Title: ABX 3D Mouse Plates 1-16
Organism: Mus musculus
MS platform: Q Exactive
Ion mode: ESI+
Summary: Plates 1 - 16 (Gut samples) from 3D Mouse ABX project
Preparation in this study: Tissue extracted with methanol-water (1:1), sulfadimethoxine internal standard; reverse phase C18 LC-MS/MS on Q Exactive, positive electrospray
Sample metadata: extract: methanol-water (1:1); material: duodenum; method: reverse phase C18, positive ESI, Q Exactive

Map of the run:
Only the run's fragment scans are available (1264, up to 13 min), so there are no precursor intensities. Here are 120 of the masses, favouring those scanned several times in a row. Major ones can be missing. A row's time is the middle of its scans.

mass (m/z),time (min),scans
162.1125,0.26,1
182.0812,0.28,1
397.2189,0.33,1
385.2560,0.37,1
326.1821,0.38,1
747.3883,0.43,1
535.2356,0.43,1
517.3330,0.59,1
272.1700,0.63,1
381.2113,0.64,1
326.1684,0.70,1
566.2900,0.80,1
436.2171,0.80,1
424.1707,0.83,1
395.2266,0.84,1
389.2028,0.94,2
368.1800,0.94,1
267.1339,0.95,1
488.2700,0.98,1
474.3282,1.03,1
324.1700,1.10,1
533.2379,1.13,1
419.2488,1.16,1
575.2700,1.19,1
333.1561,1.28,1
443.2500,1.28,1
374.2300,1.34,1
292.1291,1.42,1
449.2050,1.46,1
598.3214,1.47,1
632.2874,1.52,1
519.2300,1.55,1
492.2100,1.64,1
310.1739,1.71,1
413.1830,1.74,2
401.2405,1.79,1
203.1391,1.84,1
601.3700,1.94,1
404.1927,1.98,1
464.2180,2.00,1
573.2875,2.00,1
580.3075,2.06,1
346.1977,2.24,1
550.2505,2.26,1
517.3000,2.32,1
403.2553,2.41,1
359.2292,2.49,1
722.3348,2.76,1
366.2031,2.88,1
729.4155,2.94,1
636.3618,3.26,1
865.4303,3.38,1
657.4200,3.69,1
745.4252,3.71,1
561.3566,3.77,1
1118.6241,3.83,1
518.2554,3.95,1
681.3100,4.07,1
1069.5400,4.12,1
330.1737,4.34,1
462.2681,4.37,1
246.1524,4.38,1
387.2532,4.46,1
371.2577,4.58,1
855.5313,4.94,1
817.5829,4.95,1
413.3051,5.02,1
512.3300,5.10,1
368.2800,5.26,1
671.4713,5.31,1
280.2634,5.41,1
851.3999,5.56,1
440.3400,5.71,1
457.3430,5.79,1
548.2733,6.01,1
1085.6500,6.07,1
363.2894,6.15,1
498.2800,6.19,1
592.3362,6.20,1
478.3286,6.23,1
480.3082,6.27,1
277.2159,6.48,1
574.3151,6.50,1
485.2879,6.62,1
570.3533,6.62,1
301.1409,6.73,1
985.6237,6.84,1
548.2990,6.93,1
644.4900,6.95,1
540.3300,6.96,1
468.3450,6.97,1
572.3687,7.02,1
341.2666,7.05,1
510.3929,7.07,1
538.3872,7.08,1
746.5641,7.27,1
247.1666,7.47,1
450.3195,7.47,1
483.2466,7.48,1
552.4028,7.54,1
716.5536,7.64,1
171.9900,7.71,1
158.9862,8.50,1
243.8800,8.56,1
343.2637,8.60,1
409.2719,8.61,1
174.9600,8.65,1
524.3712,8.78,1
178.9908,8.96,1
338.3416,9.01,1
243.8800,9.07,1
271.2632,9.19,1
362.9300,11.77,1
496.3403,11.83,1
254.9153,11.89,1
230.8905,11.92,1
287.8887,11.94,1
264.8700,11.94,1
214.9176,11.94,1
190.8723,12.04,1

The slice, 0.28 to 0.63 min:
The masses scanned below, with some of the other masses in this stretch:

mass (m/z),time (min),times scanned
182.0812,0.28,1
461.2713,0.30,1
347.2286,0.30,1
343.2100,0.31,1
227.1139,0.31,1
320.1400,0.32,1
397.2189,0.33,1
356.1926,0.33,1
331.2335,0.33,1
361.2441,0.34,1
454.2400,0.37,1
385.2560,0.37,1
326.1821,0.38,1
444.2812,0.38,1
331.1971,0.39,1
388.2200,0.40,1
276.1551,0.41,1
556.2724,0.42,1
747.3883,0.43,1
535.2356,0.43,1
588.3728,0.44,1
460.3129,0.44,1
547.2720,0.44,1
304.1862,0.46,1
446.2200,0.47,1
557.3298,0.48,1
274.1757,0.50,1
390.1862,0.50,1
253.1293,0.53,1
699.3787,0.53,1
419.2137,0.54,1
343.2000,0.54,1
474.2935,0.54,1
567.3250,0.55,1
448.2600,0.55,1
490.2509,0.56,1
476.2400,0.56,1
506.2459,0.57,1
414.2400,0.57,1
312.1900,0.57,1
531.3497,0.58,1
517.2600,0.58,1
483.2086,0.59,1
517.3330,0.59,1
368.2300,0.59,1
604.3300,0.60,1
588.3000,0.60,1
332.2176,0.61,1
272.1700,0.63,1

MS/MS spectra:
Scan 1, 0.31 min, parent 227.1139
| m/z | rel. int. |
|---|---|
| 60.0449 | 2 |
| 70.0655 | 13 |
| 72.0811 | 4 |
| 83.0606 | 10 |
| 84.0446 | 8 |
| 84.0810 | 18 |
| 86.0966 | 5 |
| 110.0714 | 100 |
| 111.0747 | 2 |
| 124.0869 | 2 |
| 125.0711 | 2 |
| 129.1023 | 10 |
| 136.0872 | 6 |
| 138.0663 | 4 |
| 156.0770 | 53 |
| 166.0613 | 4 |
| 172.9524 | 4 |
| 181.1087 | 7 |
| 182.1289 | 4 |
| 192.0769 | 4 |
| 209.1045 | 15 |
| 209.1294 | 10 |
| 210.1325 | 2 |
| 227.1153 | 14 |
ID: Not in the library, but it fragments like Histidinyl-Leucine (CC(C)CC(NC(=O)C(N)Cc1c[nH]cn1)C(=O)O) offset by -42.0470 = -C3H6. 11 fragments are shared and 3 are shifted. So [M+H]+ of C9H14N4O3. The scaffold is a hypothesis.
Peaks: m/z 70.0655 C4H8N+; m/z 72.0811 C4H10N+; m/z 83.0606 C4H7N2+; m/z 84.0446 C4H6NO+; m/z 84.0810 C5H10N+; m/z 86.0966 C5H12N+; m/z 110.0714 C5H8N3+; m/z 136.0872 C7H10N3+ loss of C2H5NO3; m/z 138.0663 C6H8N3O+ loss of C3H7NO2; m/z 156.0770 C6H10N3O2+ loss of C3H5NO; m/z 166.0613 C7H8N3O2+ loss of C2H7NO; m/z 181.1087 C8H13N4O+ loss of CH2O2; m/z 209.1045 C9H13N4O2+ loss of H2O; m/z 227.1153 precursor

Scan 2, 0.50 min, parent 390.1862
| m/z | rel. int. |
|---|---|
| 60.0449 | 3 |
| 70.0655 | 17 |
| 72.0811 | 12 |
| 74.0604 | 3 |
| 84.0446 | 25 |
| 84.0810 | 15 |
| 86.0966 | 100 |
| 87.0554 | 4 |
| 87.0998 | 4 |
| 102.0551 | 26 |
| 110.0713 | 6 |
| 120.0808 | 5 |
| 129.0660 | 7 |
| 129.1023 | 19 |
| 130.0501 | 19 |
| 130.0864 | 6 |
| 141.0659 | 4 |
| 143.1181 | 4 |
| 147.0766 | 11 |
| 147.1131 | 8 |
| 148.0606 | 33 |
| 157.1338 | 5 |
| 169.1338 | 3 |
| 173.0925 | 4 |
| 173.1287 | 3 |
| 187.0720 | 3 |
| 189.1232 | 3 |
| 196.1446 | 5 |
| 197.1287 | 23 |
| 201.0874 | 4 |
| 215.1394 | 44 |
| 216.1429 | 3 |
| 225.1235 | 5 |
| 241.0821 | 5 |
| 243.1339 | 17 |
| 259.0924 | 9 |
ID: [M+H]+ of C16H27N3O8; a weak lead is Leu-Glu-Glu, CC(C)CC(N)C(=O)NC(CCC(=O)O)C(=O)NC(CCC(=O)O)C(=O)O or something close to it. Confidence 0.52. Class: Polypeptides.
Peaks: m/z 70.0655 C4H8N+; m/z 72.0811 C4H10N+; m/z 84.0446 C4H6NO+; m/z 84.0810 C5H10N+; m/z 86.0966 C5H12N+; m/z 102.0551 C4H8NO2+; m/z 110.0713 C5H8N3+; m/z 120.0808 C8H10N+; m/z 129.0660 C5H9N2O2+; m/z 130.0501 C5H8NO3+; m/z 130.0864 C6H12NO2+; m/z 147.0766 C5H11N2O3+; m/z 147.1131 C6H15N2O2+; m/z 148.0606 C5H10NO4+; m/z 157.1338 C8H17N2O+; m/z 196.1446 C10H18N3O+; m/z 197.1287 C10H17N2O2+; m/z 201.0874 C8H13N2O4+; m/z 215.1394 C10H19N2O3+; m/z 225.1235 C11H17N2O3+; m/z 241.0821 C10H13N2O5+; m/z 243.1339 C11H19N2O4+; m/z 259.0924 C10H15N2O6+
Possible structures for C16H27N3O8 [M+H]+ (probability): Leu-Glu-Glu, CC(C)CC(N)C(=O)NC(CCC(=O)O)C(=O)NC(CCC(=O)O)C(=O)O, p=40%; Ile-Glu-Glu, CCC(C)C(N)C(=O)NC(CCC(=O)O)C(=O)NC(CCC(=O)O)C(=O)O, p=6%; something else, p=54%

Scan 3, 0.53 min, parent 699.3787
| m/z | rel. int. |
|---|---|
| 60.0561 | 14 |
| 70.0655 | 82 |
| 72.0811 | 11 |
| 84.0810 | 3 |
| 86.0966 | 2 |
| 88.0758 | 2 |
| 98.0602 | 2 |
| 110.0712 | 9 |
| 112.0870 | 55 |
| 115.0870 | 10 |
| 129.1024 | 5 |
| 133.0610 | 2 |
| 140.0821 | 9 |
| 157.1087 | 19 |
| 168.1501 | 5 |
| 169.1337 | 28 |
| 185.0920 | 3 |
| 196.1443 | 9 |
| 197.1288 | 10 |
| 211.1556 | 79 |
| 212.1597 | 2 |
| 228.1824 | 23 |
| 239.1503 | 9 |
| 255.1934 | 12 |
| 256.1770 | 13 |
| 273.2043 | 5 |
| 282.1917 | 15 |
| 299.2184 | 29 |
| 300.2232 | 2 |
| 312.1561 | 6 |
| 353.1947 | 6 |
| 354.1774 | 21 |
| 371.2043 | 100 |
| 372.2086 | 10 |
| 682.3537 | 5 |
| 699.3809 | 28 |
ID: Low-mass fragments fit 169.1337 C9H17N2O+, 157.1087 C6H13N4O+, 140.0821 C6H10N3O+, 115.0870 C5H11N2O+, 112.0870 C5H10N3+, 110.0712 C5H8N3+, 72.0811 C4H10N+, 70.0655 C4H8N+. Ranked ion formulas (unconfirmed): C38H48FN8O4+, score 0.19. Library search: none.

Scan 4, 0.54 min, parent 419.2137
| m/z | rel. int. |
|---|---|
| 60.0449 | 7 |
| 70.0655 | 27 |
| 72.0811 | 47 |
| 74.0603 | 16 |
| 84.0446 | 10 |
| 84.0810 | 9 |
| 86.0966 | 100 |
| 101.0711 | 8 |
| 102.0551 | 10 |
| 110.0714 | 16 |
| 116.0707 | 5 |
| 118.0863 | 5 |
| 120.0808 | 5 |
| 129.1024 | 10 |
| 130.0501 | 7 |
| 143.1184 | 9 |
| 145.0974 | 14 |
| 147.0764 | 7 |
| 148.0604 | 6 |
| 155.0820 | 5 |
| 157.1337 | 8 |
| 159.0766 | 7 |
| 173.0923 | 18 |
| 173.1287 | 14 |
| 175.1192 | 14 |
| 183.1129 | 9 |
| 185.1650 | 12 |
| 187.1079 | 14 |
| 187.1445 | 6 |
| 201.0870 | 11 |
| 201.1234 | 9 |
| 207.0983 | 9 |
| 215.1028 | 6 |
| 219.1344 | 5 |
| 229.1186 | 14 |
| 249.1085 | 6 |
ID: Likely formula C17H30N4O8 ([M+H]+, ion C17H31N4O8+). A better scan would help confirm this. Confidence 0.92.
Peaks: m/z 60.0449 C2H6NO+; m/z 70.0655 C4H8N+; m/z 72.0811 C4H10N+; m/z 74.0603 C3H8NO+; m/z 84.0446 C4H6NO+; m/z 84.0810 C5H10N+; m/z 86.0966 C5H12N+; m/z 101.0711 C4H9N2O+; m/z 102.0551 C4H8NO2+; m/z 110.0714 C5H8N3+; m/z 116.0707 C5H10NO2+; m/z 118.0863 C5H12NO2+; m/z 120.0808 C8H10N+; m/z 130.0501 C5H8NO3+; m/z 143.1184 C7H15N2O+; m/z 145.0974 C6H13N2O2+; m/z 147.0764 C5H11N2O3+; m/z 148.0604 C5H10NO4+; m/z 155.0820 C7H11N2O2+; m/z 157.1337 C8H17N2O+; m/z 159.0766 C6H11N2O3+; m/z 173.0923 C7H13N2O3+; m/z 173.1287 C8H17N2O2+; m/z 175.1192 C6H15N4O2+; m/z 183.1129 C9H15N2O2+; m/z 185.1650 C10H21N2O+; m/z 187.1079 C8H15N2O3+; m/z 187.1445 C9H19N2O2+; m/z 201.0870 C8H13N2O4+; m/z 201.1234 C9H17N2O3+; m/z 207.0983 C7H15N2O5+; m/z 215.1028 C9H15N2O4+; m/z 219.1344 C9H19N2O4+; m/z 229.1186 C10H17N2O4+; m/z 249.1085 C9H17N2O6+

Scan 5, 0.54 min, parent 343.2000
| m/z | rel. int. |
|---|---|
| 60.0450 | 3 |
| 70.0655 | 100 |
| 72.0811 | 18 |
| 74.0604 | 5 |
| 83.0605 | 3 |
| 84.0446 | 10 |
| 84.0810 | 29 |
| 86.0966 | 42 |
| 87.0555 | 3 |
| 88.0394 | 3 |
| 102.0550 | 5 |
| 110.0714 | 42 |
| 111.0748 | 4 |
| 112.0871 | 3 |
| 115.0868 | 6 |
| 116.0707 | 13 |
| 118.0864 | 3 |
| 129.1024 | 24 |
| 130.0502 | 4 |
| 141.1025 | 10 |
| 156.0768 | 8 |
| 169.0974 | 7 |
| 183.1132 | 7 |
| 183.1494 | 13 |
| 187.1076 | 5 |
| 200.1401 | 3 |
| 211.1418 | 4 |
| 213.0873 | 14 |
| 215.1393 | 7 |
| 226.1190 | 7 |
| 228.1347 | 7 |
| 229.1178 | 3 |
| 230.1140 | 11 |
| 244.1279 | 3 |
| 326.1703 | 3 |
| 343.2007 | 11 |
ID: Low-mass fragments fit 169.0974 C8H13N2O2+, 141.1025 C7H13N2O+, 116.0707 C5H10NO2+, 115.0868 C5H11N2O+, 110.0714 C5H8N3+, 102.0550 C4H8NO2+, 86.0966 C5H12N+, 84.0810 C5H10N+, 84.0446 C4H6NO+, 74.0604 C3H8NO+, 72.0811 C4H10N+, 70.0655 C4H8N+. No confident formula. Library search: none.

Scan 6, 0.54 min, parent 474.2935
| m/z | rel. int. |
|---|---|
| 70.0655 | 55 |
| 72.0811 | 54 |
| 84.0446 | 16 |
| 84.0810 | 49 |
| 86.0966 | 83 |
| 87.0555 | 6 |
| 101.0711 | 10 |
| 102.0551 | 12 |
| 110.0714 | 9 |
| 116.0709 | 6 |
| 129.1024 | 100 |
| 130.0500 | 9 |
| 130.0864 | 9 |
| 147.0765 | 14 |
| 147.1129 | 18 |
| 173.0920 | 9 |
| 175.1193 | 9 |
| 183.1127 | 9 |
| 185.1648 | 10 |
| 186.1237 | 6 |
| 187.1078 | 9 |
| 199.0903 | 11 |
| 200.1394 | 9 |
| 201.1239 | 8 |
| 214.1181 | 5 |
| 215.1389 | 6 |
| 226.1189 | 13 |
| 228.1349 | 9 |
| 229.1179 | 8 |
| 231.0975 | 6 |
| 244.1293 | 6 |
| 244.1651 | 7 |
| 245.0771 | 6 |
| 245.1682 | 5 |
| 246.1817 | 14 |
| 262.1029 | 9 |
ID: Tentative composition C21H40N5O7+. A better scan would help confirm this. Confidence 0.58.
Peaks: m/z 70.0655 C4H8N+; m/z 72.0811 C4H10N+; m/z 84.0446 C4H6NO+; m/z 84.0810 C5H10N+; m/z 86.0966 C5H12N+; m/z 87.0555 C3H7N2O+; m/z 101.0711 C4H9N2O+; m/z 102.0551 C4H8NO2+; m/z 110.0714 C5H8N3+; m/z 116.0709 C5H10NO2+; m/z 130.0500 C5H8NO3+; m/z 130.0864 C6H12NO2+; m/z 147.0765 C5H11N2O3+; m/z 147.1129 C6H15N2O2+; m/z 173.0920 C7H13N2O3+; m/z 175.1193 C6H15N4O2+; m/z 183.1127 C9H15N2O2+; m/z 185.1648 C10H21N2O+; m/z 186.1237 C8H16N3O2+; m/z 187.1078 C8H15N2O3+; m/z 200.1394 C9H18N3O2+; m/z 201.1239 C9H17N2O3+; m/z 214.1181 C9H16N3O3+; m/z 215.1389 C10H19N2O3+; m/z 226.1189 C10H16N3O3+; m/z 228.1349 C10H18N3O3+; m/z 229.1179 C10H17N2O4+; m/z 231.0975 C9H15N2O5+; m/z 244.1293 C10H18N3O4+; m/z 244.1651 C11H22N3O3+; m/z 245.0771 C9H13N2O6+; m/z 246.1817 C11H24N3O3+; m/z 262.1029 C9H16N3O6+

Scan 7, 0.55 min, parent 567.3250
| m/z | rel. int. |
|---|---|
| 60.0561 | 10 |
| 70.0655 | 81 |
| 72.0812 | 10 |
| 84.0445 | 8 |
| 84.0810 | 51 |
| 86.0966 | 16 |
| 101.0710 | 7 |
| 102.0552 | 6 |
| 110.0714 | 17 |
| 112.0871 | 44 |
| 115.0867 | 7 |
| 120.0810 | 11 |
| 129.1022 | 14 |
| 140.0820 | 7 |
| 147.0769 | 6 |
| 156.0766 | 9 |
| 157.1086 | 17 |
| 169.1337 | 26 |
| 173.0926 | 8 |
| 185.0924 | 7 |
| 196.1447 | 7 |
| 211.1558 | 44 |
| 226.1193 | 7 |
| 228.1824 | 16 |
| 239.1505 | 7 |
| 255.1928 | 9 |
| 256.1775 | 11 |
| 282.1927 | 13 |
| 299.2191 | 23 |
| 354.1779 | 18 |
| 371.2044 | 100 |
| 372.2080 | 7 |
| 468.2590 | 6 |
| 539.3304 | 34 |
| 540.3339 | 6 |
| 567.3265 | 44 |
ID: Tentative composition C25H43N8O7+. Another ion of the same compound would help confirm this. Confidence 0.74.
Peaks: m/z 70.0655 C4H8N+; m/z 72.0812 C4H10N+; m/z 84.0445 C4H6NO+; m/z 84.0810 C5H10N+; m/z 86.0966 C5H12N+; m/z 101.0710 C4H9N2O+; m/z 102.0552 C4H8NO2+; m/z 110.0714 C5H8N3+; m/z 112.0871 C5H10N3+; m/z 115.0867 C5H11N2O+; m/z 120.0810 C8H10N+; m/z 140.0820 C6H10N3O+; m/z 147.0769 C5H11N2O3+; m/z 156.0766 C6H10N3O2+; m/z 157.1086 C6H13N4O+; m/z 169.1337 C9H17N2O+; m/z 173.0926 C7H13N2O3+; m/z 185.0924 C8H13N2O3+; m/z 196.1447 C10H18N3O+; m/z 211.1558 C10H19N4O+; m/z 226.1193 C10H16N3O3+; m/z 228.1824 C10H22N5O+; m/z 239.1505 C11H19N4O2+; m/z 255.1928 C11H23N6O+; m/z 256.1775 C11H22N5O2+; m/z 299.2191 C13H27N6O2+; m/z 354.1779 C15H24N5O5+; m/z 371.2044 C15H27N6O5+; m/z 539.3304 C24H43N8O6+ loss of CO; m/z 567.3265 precursor

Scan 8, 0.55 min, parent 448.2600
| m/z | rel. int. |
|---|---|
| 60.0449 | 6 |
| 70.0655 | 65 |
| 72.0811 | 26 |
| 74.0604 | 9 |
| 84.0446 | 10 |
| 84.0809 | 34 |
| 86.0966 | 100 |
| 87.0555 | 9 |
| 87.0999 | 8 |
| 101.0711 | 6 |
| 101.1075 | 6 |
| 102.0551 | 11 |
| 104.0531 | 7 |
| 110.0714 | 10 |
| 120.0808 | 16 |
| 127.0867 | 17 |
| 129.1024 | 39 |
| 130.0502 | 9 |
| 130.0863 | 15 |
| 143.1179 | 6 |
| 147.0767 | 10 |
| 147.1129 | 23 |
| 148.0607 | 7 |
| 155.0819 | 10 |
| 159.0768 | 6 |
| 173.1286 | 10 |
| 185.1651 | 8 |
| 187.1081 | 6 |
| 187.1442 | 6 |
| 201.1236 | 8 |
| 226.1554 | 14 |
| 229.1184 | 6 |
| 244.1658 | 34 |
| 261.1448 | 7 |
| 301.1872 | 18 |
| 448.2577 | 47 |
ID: Ranked ion formulas (unconfirmed): C27H34N3O3+, score 0.73. If right, neutral C27H33N3O3, [M+H]+. Assuming C27H34N3O3+: fragment formulas: 244.1658 C11H22N3O3+, 226.1554 C11H20N3O2+, 201.1236 C9H17N2O3+, 187.1442 C9H19N2O2+, 187.1081 C8H15N2O3+, 185.1651 C10H21N2O+, 173.1286 C8H17N2O2+, 159.0768 C6H11N2O3+, 155.0819 C7H11N2O2+, 147.1129 C6H15N2O2+, 147.0767 C5H11N2O3+, 143.1179 C7H15N2O+, 130.0863 C6H12NO2+, 130.0502 C5H8NO3+, 127.0867 C6H11N2O+, 120.0808 C8H10N+, 110.0714 C5H8N3+, 102.0551 C4H8NO2+, 101.1075 C5H13N2+, 101.0711 C4H9N2O+, 87.0555 C3H7N2O+, 86.0966 C5H12N+, 84.0809 C5H10N+, 84.0446 C4H6NO+, 74.0604 C3H8NO+, 72.0811 C4H10N+, 70.0655 C4H8N+, 60.0449 C2H6NO+. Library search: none.

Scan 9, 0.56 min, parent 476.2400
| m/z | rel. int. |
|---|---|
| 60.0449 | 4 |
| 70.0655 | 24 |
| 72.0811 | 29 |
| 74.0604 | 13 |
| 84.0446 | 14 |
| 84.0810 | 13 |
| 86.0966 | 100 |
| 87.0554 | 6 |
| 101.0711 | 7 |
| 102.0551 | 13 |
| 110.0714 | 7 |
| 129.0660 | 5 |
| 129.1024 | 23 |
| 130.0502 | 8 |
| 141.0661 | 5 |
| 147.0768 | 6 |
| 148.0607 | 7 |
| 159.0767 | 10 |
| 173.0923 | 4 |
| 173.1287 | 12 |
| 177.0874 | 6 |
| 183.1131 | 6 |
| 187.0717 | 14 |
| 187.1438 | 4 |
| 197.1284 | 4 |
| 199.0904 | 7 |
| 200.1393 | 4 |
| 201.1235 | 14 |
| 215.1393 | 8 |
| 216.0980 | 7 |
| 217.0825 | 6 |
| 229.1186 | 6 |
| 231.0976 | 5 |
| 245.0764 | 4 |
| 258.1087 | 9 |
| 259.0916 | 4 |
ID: Low-mass fragments fit 173.1287 C8H17N2O2+, 159.0767 C6H11N2O3+, 148.0607 C5H10NO4+, 147.0768 C5H11N2O3+, 130.0502 C5H8NO3+, 129.0660 C5H9N2O2+, 110.0714 C5H8N3+, 102.0551 C4H8NO2+, 101.0711 C4H9N2O+, 87.0554 C3H7N2O+, 86.0966 C5H12N+, 84.0810 C5H10N+, 84.0446 C4H6NO+, 74.0604 C3H8NO+, 72.0811 C4H10N+, 70.0655 C4H8N+. Ranked ion formulas (unconfirmed): C24H34N3O7+, score 0.15. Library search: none.

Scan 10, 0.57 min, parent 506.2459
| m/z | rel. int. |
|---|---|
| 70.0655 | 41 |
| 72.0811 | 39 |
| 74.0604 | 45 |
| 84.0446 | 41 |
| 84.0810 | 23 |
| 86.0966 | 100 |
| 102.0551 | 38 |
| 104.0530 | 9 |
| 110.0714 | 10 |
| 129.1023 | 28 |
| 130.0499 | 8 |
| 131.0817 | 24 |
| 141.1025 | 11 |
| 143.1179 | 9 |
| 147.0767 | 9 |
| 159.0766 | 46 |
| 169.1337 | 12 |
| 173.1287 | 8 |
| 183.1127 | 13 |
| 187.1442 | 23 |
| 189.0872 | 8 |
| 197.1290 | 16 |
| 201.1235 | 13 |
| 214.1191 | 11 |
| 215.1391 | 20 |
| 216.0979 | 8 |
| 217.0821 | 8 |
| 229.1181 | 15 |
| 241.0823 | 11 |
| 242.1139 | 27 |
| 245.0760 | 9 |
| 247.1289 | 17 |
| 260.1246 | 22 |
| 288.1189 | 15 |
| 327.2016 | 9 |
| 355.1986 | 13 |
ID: Tentative composition C20H36N5O10+. Confidence 0.65.
Peaks: m/z 70.0655 C4H8N+; m/z 72.0811 C4H10N+; m/z 74.0604 C3H8NO+; m/z 84.0446 C4H6NO+; m/z 84.0810 C5H10N+; m/z 86.0966 C5H12N+; m/z 102.0551 C4H8NO2+; m/z 110.0714 C5H8N3+; m/z 130.0499 C5H8NO3+; m/z 131.0817 C5H11N2O2+; m/z 141.1025 C7H13N2O+; m/z 143.1179 C7H15N2O+; m/z 147.0767 C5H11N2O3+; m/z 159.0766 C6H11N2O3+; m/z 169.1337 C9H17N2O+; m/z 173.1287 C8H17N2O2+; m/z 183.1127 C9H15N2O2+; m/z 187.1442 C9H19N2O2+; m/z 189.0872 C7H13N2O4+; m/z 197.1290 C10H17N2O2+; m/z 201.1235 C9H17N2O3+; m/z 214.1191 C9H16N3O3+; m/z 215.1391 C10H19N2O3+; m/z 216.0979 C8H14N3O4+; m/z 217.0821 C8H13N2O5+; m/z 229.1181 C10H17N2O4+; m/z 241.0823 C10H13N2O5+; m/z 242.1139 C10H16N3O4+; m/z 247.1289 C10H19N2O5+; m/z 260.1246 C10H18N3O5+; m/z 288.1189 C11H18N3O6+; m/z 327.2016 C14H31O8+; m/z 355.1986 C16H27N4O5+

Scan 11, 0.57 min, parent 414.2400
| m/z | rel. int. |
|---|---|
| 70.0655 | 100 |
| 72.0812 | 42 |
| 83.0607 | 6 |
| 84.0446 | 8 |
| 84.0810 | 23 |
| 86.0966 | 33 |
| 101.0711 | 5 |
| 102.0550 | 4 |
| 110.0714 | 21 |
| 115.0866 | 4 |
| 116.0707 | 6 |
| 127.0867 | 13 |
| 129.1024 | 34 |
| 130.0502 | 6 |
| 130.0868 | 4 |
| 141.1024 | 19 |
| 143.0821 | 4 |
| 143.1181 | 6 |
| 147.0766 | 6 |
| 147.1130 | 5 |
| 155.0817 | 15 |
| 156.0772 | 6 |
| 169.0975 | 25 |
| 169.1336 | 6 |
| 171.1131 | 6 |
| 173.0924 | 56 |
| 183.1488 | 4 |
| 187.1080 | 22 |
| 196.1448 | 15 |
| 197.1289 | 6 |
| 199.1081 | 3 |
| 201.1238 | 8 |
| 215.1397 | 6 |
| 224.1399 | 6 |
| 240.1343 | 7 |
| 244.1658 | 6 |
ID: Low-mass fragments fit 173.0924 C7H13N2O3+, 171.1131 C8H15N2O2+, 169.1336 C9H17N2O+, 169.0975 C8H13N2O2+, 156.0772 C6H10N3O2+, 155.0817 C7H11N2O2+, 147.0766 C5H11N2O3+, 143.1181 C7H15N2O+, 141.1024 C7H13N2O+, 130.0502 C5H8NO3+, 127.0867 C6H11N2O+, 116.0707 C5H10NO2+, 110.0714 C5H8N3+, 86.0966 C5H12N+, 84.0810 C5H10N+, 84.0446 C4H6NO+, 83.0607 C4H7N2+, 72.0812 C4H10N+, 70.0655 C4H8N+. Ranked ion formulas (unconfirmed): C23H32N3O4+, score 0.11. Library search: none.

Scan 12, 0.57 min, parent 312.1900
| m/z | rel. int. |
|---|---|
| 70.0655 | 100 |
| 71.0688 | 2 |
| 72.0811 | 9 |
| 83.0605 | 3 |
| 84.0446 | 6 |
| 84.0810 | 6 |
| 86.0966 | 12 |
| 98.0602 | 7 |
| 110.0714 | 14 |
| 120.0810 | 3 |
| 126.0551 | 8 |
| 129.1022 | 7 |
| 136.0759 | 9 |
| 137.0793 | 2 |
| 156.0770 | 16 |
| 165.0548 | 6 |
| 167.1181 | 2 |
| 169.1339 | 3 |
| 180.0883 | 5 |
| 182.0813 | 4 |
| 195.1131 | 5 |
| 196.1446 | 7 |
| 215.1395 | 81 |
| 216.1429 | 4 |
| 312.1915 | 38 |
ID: Likely formula C15H25N3O4 ([M+H]+, ion C15H26N3O4+). Confidence 0.76.
Peaks: m/z 70.0655 C4H8N+; m/z 72.0811 C4H10N+; m/z 84.0446 C4H6NO+; m/z 84.0810 C5H10N+; m/z 86.0966 C5H12N+; m/z 98.0602 C5H8NO+; m/z 110.0714 C5H8N3+; m/z 126.0551 C6H8NO2+; m/z 136.0759 C8H10NO+; m/z 156.0770 C6H10N3O2+; m/z 165.0548 C9H9O3+; m/z 182.0813 C9H12NO3+; m/z 195.1131 C10H15N2O2+; m/z 196.1446 C10H18N3O+; m/z 215.1395 C10H19N2O3+ loss of C5H7NO; m/z 312.1915 precursor

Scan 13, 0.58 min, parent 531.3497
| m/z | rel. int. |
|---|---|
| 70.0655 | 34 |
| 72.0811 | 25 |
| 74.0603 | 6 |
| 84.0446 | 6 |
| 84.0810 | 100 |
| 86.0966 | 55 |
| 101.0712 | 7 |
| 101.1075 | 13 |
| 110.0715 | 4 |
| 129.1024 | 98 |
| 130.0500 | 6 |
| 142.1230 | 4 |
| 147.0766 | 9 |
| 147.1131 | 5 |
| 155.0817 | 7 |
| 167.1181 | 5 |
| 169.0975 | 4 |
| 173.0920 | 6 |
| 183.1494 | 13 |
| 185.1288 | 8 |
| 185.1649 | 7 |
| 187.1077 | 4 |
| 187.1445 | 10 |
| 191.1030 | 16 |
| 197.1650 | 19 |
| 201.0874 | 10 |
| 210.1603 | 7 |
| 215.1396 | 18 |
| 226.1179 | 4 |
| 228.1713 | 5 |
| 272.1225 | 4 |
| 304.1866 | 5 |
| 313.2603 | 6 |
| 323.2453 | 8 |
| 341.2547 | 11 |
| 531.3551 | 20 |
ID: Likely formula C24H46N6O7 ([M+H]+, ion C24H47N6O7+). Confidence 0.80. Class: Carboxylic acids and derivatives.
Peaks: m/z 70.0655 C4H8N+; m/z 72.0811 C4H10N+; m/z 74.0603 C3H8NO+; m/z 84.0446 C4H6NO+; m/z 84.0810 C5H10N+; m/z 86.0966 C5H12N+; m/z 101.0712 C4H9N2O+; m/z 101.1075 C5H13N2+; m/z 130.0500 C5H8NO3+; m/z 142.1230 C8H16NO+; m/z 147.0766 C5H11N2O3+; m/z 147.1131 C6H15N2O2+; m/z 155.0817 C7H11N2O2+; m/z 167.1181 C9H15N2O+; m/z 173.0920 C7H13N2O3+; m/z 183.1494 C10H19N2O+; m/z 185.1288 C9H17N2O2+; m/z 185.1649 C10H21N2O+; m/z 187.1445 C9H19N2O2+; m/z 191.1030 C7H15N2O4+; m/z 197.1650 C11H21N2O+; m/z 201.0874 C8H13N2O4+; m/z 210.1603 C11H20N3O+; m/z 215.1396 C10H19N2O3+; m/z 228.1713 C11H22N3O2+; m/z 304.1866 C13H26N3O5+; m/z 313.2603 C16H33N4O2+; m/z 323.2453 C17H31N4O2+; m/z 341.2547 C17H33N4O3+; m/z 531.3551 precursor

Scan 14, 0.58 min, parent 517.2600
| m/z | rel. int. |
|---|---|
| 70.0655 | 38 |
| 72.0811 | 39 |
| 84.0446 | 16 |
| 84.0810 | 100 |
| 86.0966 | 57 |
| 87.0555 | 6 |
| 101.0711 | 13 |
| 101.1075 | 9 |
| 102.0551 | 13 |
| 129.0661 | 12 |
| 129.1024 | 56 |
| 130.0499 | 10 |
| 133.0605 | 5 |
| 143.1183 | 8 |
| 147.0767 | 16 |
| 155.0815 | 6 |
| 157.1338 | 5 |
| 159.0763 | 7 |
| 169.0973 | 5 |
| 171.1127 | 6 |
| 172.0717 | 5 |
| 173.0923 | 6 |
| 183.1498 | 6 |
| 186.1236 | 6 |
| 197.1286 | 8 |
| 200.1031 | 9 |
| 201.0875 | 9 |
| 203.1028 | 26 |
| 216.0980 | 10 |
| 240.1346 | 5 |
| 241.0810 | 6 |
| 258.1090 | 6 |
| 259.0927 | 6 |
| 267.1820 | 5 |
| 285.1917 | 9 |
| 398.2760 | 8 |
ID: Likely formula C21H36N6O9 ([M+H]+, ion C21H37N6O9+). A better scan would help confirm this. Confidence 0.80.
Peaks: m/z 70.0655 C4H8N+; m/z 72.0811 C4H10N+; m/z 84.0446 C4H6NO+; m/z 84.0810 C5H10N+; m/z 86.0966 C5H12N+; m/z 87.0555 C3H7N2O+; m/z 101.0711 C4H9N2O+; m/z 101.1075 C5H13N2+; m/z 102.0551 C4H8NO2+; m/z 129.0661 C5H9N2O2+; m/z 130.0499 C5H8NO3+; m/z 133.0605 C4H9N2O3+; m/z 143.1183 C7H15N2O+; m/z 147.0767 C5H11N2O3+; m/z 155.0815 C7H11N2O2+; m/z 157.1338 C8H17N2O+; m/z 159.0763 C6H11N2O3+; m/z 169.0973 C8H13N2O2+; m/z 171.1127 C8H15N2O2+; m/z 172.0717 C6H10N3O3+; m/z 173.0923 C7H13N2O3+; m/z 183.1498 C10H19N2O+; m/z 186.1236 C8H16N3O2+; m/z 197.1286 C10H17N2O2+; m/z 200.1031 C8H14N3O3+; m/z 201.0875 C8H13N2O4+; m/z 203.1028 C8H15N2O4+; m/z 216.0980 C8H14N3O4+; m/z 240.1346 C11H18N3O3+; m/z 258.1090 C10H16N3O5+; m/z 259.0927 C10H15N2O6+; m/z 267.1820 C13H23N4O2+; m/z 285.1917 C13H25N4O3+; m/z 398.2760 C19H36N5O4+
Possible structures for C21H36N6O9 [M+H]+ (probability): CC(C)C(NC(=O)C(N)CO)C(=O)NC(CC(N)=O)C(=O)N1CCCC1C(=O)NC(C(=O)O)C(C)O (in silico), p=10%; something else, p=90%

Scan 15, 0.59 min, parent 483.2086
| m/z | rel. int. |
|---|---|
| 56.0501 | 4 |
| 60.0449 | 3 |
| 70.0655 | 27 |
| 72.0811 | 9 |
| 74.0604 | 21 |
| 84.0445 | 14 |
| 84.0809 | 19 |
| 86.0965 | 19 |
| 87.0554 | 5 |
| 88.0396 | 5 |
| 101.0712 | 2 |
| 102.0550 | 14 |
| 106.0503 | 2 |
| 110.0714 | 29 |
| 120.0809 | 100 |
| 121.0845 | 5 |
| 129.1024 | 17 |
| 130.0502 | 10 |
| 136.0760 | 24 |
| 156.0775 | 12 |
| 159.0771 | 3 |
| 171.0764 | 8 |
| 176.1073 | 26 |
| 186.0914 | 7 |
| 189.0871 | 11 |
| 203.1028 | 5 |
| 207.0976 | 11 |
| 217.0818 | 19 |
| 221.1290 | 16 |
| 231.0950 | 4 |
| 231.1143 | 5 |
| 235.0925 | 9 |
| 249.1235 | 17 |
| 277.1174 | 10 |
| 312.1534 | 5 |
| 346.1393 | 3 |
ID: Likely formula C21H30N4O9 ([M+H]+, ion C21H31N4O9+). Confidence 0.89. Class: Polypeptides.
Peaks: m/z 56.0501 C3H6N+; m/z 70.0655 C4H8N+; m/z 72.0811 C4H10N+; m/z 74.0604 C3H8NO+; m/z 84.0445 C4H6NO+; m/z 84.0809 C5H10N+; m/z 86.0965 C5H12N+; m/z 87.0554 C3H7N2O+; m/z 88.0396 C3H6NO2+; m/z 102.0550 C4H8NO2+; m/z 110.0714 C5H8N3+; m/z 120.0809 C8H10N+; m/z 130.0502 C5H8NO3+; m/z 136.0760 C8H10NO+; m/z 156.0775 C6H10N3O2+; m/z 171.0764 C7H11N2O3+; m/z 176.1073 C11H14NO+; m/z 186.0914 C12H12NO+; m/z 189.0871 C7H13N2O4+; m/z 203.1028 C8H15N2O4+; m/z 207.0976 C7H15N2O5+; m/z 217.0818 C8H13N2O5+; m/z 221.1290 C12H17N2O2+; m/z 235.0925 C8H15N2O6+; m/z 249.1235 C13H17N2O3+
Possible structures for C21H30N4O9 [M+H]+ (probability): CC(O)C(NC(=O)C(CCC(=O)O)NC(=O)C(N)Cc1ccccc1)C(=O)NC(CO)C(=O)O (in silico), p=9%; CC(O)C(NC(=O)C(N)Cc1ccccc1)C(=O)NC(CCC(=O)O)C(=O)NC(CO)C(=O)O (in silico), p=5%; something else, p=86%

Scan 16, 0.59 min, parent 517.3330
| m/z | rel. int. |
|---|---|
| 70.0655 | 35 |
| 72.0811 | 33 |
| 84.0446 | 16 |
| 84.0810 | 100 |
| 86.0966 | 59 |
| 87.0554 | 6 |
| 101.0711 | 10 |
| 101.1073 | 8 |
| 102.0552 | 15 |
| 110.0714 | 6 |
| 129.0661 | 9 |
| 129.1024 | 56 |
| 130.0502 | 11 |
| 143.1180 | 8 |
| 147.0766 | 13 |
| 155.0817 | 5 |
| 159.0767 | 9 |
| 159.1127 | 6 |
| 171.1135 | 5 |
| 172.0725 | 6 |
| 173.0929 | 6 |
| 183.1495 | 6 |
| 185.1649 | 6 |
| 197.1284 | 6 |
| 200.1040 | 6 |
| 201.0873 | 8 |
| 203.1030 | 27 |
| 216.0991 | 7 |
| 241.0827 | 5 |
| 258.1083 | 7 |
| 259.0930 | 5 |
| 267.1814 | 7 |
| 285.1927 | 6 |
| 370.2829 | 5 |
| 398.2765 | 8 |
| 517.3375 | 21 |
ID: Likely formula C23H44N6O7 ([M+H]+, ion C23H45N6O7+). Confidence 0.83. Class: Polypeptides. A better scan would help confirm this.
Peaks: m/z 70.0655 C4H8N+; m/z 72.0811 C4H10N+; m/z 84.0446 C4H6NO+; m/z 84.0810 C5H10N+; m/z 86.0966 C5H12N+; m/z 87.0554 C3H7N2O+; m/z 101.0711 C4H9N2O+; m/z 101.1073 C5H13N2+; m/z 102.0552 C4H8NO2+; m/z 110.0714 C5H8N3+; m/z 129.0661 C5H9N2O2+; m/z 130.0502 C5H8NO3+; m/z 143.1180 C7H15N2O+; m/z 147.0766 C5H11N2O3+; m/z 155.0817 C7H11N2O2+; m/z 159.0767 C6H11N2O3+; m/z 159.1127 C7H15N2O2+; m/z 171.1135 C8H15N2O2+; m/z 172.0725 C6H10N3O3+; m/z 173.0929 C7H13N2O3+; m/z 183.1495 C10H19N2O+; m/z 185.1649 C10H21N2O+; m/z 197.1284 C10H17N2O2+; m/z 200.1040 C8H14N3O3+; m/z 201.0873 C8H13N2O4+; m/z 203.1030 C8H15N2O4+; m/z 216.0991 C8H14N3O4+; m/z 258.1083 C10H16N3O5+; m/z 259.0930 C10H15N2O6+; m/z 285.1927 C13H25N4O3+; m/z 370.2829 C18H36N5O3+; m/z 398.2765 C19H36N5O4+; m/z 517.3375 precursor

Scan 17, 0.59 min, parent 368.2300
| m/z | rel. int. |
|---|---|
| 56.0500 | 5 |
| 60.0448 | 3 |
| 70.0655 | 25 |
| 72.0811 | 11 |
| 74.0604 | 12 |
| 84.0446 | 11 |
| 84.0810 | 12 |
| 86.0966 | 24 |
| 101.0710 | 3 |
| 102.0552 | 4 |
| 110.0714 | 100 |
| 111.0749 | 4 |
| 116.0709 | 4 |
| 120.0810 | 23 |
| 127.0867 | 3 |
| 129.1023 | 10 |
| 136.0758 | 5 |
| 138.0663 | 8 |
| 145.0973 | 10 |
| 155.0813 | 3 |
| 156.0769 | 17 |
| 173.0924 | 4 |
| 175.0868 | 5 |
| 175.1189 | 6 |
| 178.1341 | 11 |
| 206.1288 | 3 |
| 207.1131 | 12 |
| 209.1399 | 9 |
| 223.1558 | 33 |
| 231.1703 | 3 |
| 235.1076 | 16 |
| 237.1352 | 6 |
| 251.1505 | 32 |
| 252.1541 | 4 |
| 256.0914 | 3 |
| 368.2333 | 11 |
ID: [M+H]+ of C17H29N5O4; a weak lead is CC(C)CC(N)C(=O)NC(Cc1cnc[nH]1)C(=O)NC(C(=O)O)C(C)C or something close to it. Confidence 0.51.
Peaks: m/z 56.0500 C3H6N+; m/z 70.0655 C4H8N+; m/z 72.0811 C4H10N+; m/z 74.0604 C3H8NO+; m/z 84.0446 C4H6NO+; m/z 84.0810 C5H10N+; m/z 86.0966 C5H12N+; m/z 102.0552 C4H8NO2+; m/z 110.0714 C5H8N3+; m/z 120.0810 C8H10N+; m/z 136.0758 C8H10NO+; m/z 138.0663 C6H8N3O+; m/z 145.0973 C6H13N2O2+; m/z 156.0769 C6H10N3O2+; m/z 173.0924 C7H13N2O3+; m/z 175.0868 C10H11N2O+; m/z 175.1189 C6H15N4O2+; m/z 178.1341 C10H16N3+; m/z 207.1131 C11H15N2O2+; m/z 209.1399 C10H17N4O+; m/z 223.1558 C11H19N4O+; m/z 235.1076 C12H15N2O3+; m/z 237.1352 C11H17N4O2+; m/z 251.1505 C12H19N4O2+; m/z 368.2333 precursor

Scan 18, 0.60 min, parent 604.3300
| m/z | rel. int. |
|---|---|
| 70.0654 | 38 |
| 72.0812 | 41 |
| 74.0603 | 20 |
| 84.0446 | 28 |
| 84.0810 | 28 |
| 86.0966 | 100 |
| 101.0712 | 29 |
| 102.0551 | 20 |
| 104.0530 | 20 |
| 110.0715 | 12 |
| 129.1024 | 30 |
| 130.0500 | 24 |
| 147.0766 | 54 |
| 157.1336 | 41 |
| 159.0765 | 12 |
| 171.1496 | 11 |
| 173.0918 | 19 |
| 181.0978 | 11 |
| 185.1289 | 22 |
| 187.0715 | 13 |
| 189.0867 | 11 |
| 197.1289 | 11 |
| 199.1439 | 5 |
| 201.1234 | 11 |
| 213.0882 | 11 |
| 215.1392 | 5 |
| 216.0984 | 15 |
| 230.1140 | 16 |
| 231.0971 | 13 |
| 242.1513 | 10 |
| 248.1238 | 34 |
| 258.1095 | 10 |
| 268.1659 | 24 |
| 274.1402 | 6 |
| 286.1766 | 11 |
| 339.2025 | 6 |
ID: Low-mass fragments fit 173.0918 C7H13N2O3+, 171.1496 C9H19N2O+, 159.0765 C6H11N2O3+, 157.1336 C8H17N2O+, 147.0766 C5H11N2O3+, 130.0500 C5H8NO3+, 110.0715 C5H8N3+, 102.0551 C4H8NO2+, 101.0712 C4H9N2O+, 86.0966 C5H12N+, 84.0810 C5H10N+, 84.0446 C4H6NO+, 74.0603 C3H8NO+, 72.0812 C4H10N+, 70.0654 C4H8N+. No confident formula. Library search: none.

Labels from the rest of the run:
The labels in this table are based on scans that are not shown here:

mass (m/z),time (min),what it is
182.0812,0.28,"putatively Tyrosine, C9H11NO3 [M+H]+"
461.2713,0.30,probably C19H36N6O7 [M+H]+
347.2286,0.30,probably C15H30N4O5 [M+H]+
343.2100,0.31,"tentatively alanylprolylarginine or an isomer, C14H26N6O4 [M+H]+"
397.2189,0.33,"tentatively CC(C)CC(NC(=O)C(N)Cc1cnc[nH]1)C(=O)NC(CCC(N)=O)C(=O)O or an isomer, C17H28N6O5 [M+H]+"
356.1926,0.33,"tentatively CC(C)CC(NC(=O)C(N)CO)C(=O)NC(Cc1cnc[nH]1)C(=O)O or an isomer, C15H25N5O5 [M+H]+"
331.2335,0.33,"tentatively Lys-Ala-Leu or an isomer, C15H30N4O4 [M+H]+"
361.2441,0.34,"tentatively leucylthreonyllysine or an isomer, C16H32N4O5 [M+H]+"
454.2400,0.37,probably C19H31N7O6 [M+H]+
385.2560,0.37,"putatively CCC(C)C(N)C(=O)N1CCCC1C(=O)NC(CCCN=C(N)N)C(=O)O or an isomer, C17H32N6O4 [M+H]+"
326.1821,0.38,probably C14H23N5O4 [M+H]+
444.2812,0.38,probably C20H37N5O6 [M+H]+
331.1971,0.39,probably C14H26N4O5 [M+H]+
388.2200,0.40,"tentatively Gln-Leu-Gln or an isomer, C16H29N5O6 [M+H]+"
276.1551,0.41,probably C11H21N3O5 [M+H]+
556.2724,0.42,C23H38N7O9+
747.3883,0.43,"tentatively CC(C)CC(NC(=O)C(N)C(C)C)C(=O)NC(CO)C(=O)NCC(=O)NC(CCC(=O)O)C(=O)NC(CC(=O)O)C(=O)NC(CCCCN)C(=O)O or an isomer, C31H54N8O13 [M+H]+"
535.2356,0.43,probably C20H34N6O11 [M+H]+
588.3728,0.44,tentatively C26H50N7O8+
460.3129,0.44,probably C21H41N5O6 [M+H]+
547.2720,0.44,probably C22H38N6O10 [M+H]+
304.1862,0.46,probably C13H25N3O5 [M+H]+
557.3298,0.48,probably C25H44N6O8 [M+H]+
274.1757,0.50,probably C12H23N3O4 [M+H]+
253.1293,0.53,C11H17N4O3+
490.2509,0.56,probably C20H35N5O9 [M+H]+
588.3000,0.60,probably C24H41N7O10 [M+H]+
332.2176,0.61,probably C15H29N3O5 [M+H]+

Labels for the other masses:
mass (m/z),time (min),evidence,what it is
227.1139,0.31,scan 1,probably C9H14N4O3 [M+H]+
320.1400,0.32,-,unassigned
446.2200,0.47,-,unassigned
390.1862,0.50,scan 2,"tentatively Leu-Glu-Glu or an isomer, C16H27N3O8 [M+H]+"
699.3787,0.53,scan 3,unassigned
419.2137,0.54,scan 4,probably C17H30N4O8 [M+H]+
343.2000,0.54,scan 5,unassigned
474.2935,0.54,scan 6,tentatively C21H40N5O7+
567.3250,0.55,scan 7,tentatively C25H43N8O7+
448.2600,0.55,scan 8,unassigned
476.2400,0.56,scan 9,unassigned
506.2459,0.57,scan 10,tentatively C20H36N5O10+
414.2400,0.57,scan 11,unassigned
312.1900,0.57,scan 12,probably C15H25N3O4 [M+H]+
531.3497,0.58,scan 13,probably C24H46N6O7 [M+H]+
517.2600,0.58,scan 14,probably C21H36N6O9 [M+H]+
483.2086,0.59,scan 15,probably C21H30N4O9 [M+H]+
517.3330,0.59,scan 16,probably C23H44N6O7 [M+H]+
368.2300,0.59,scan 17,"tentatively CC(C)CC(N)C(=O)NC(Cc1cnc[nH]1)C(=O)NC(C(=O)O)C(C)C or an isomer, C17H29N5O4 [M+H]+"
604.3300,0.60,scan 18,unassigned
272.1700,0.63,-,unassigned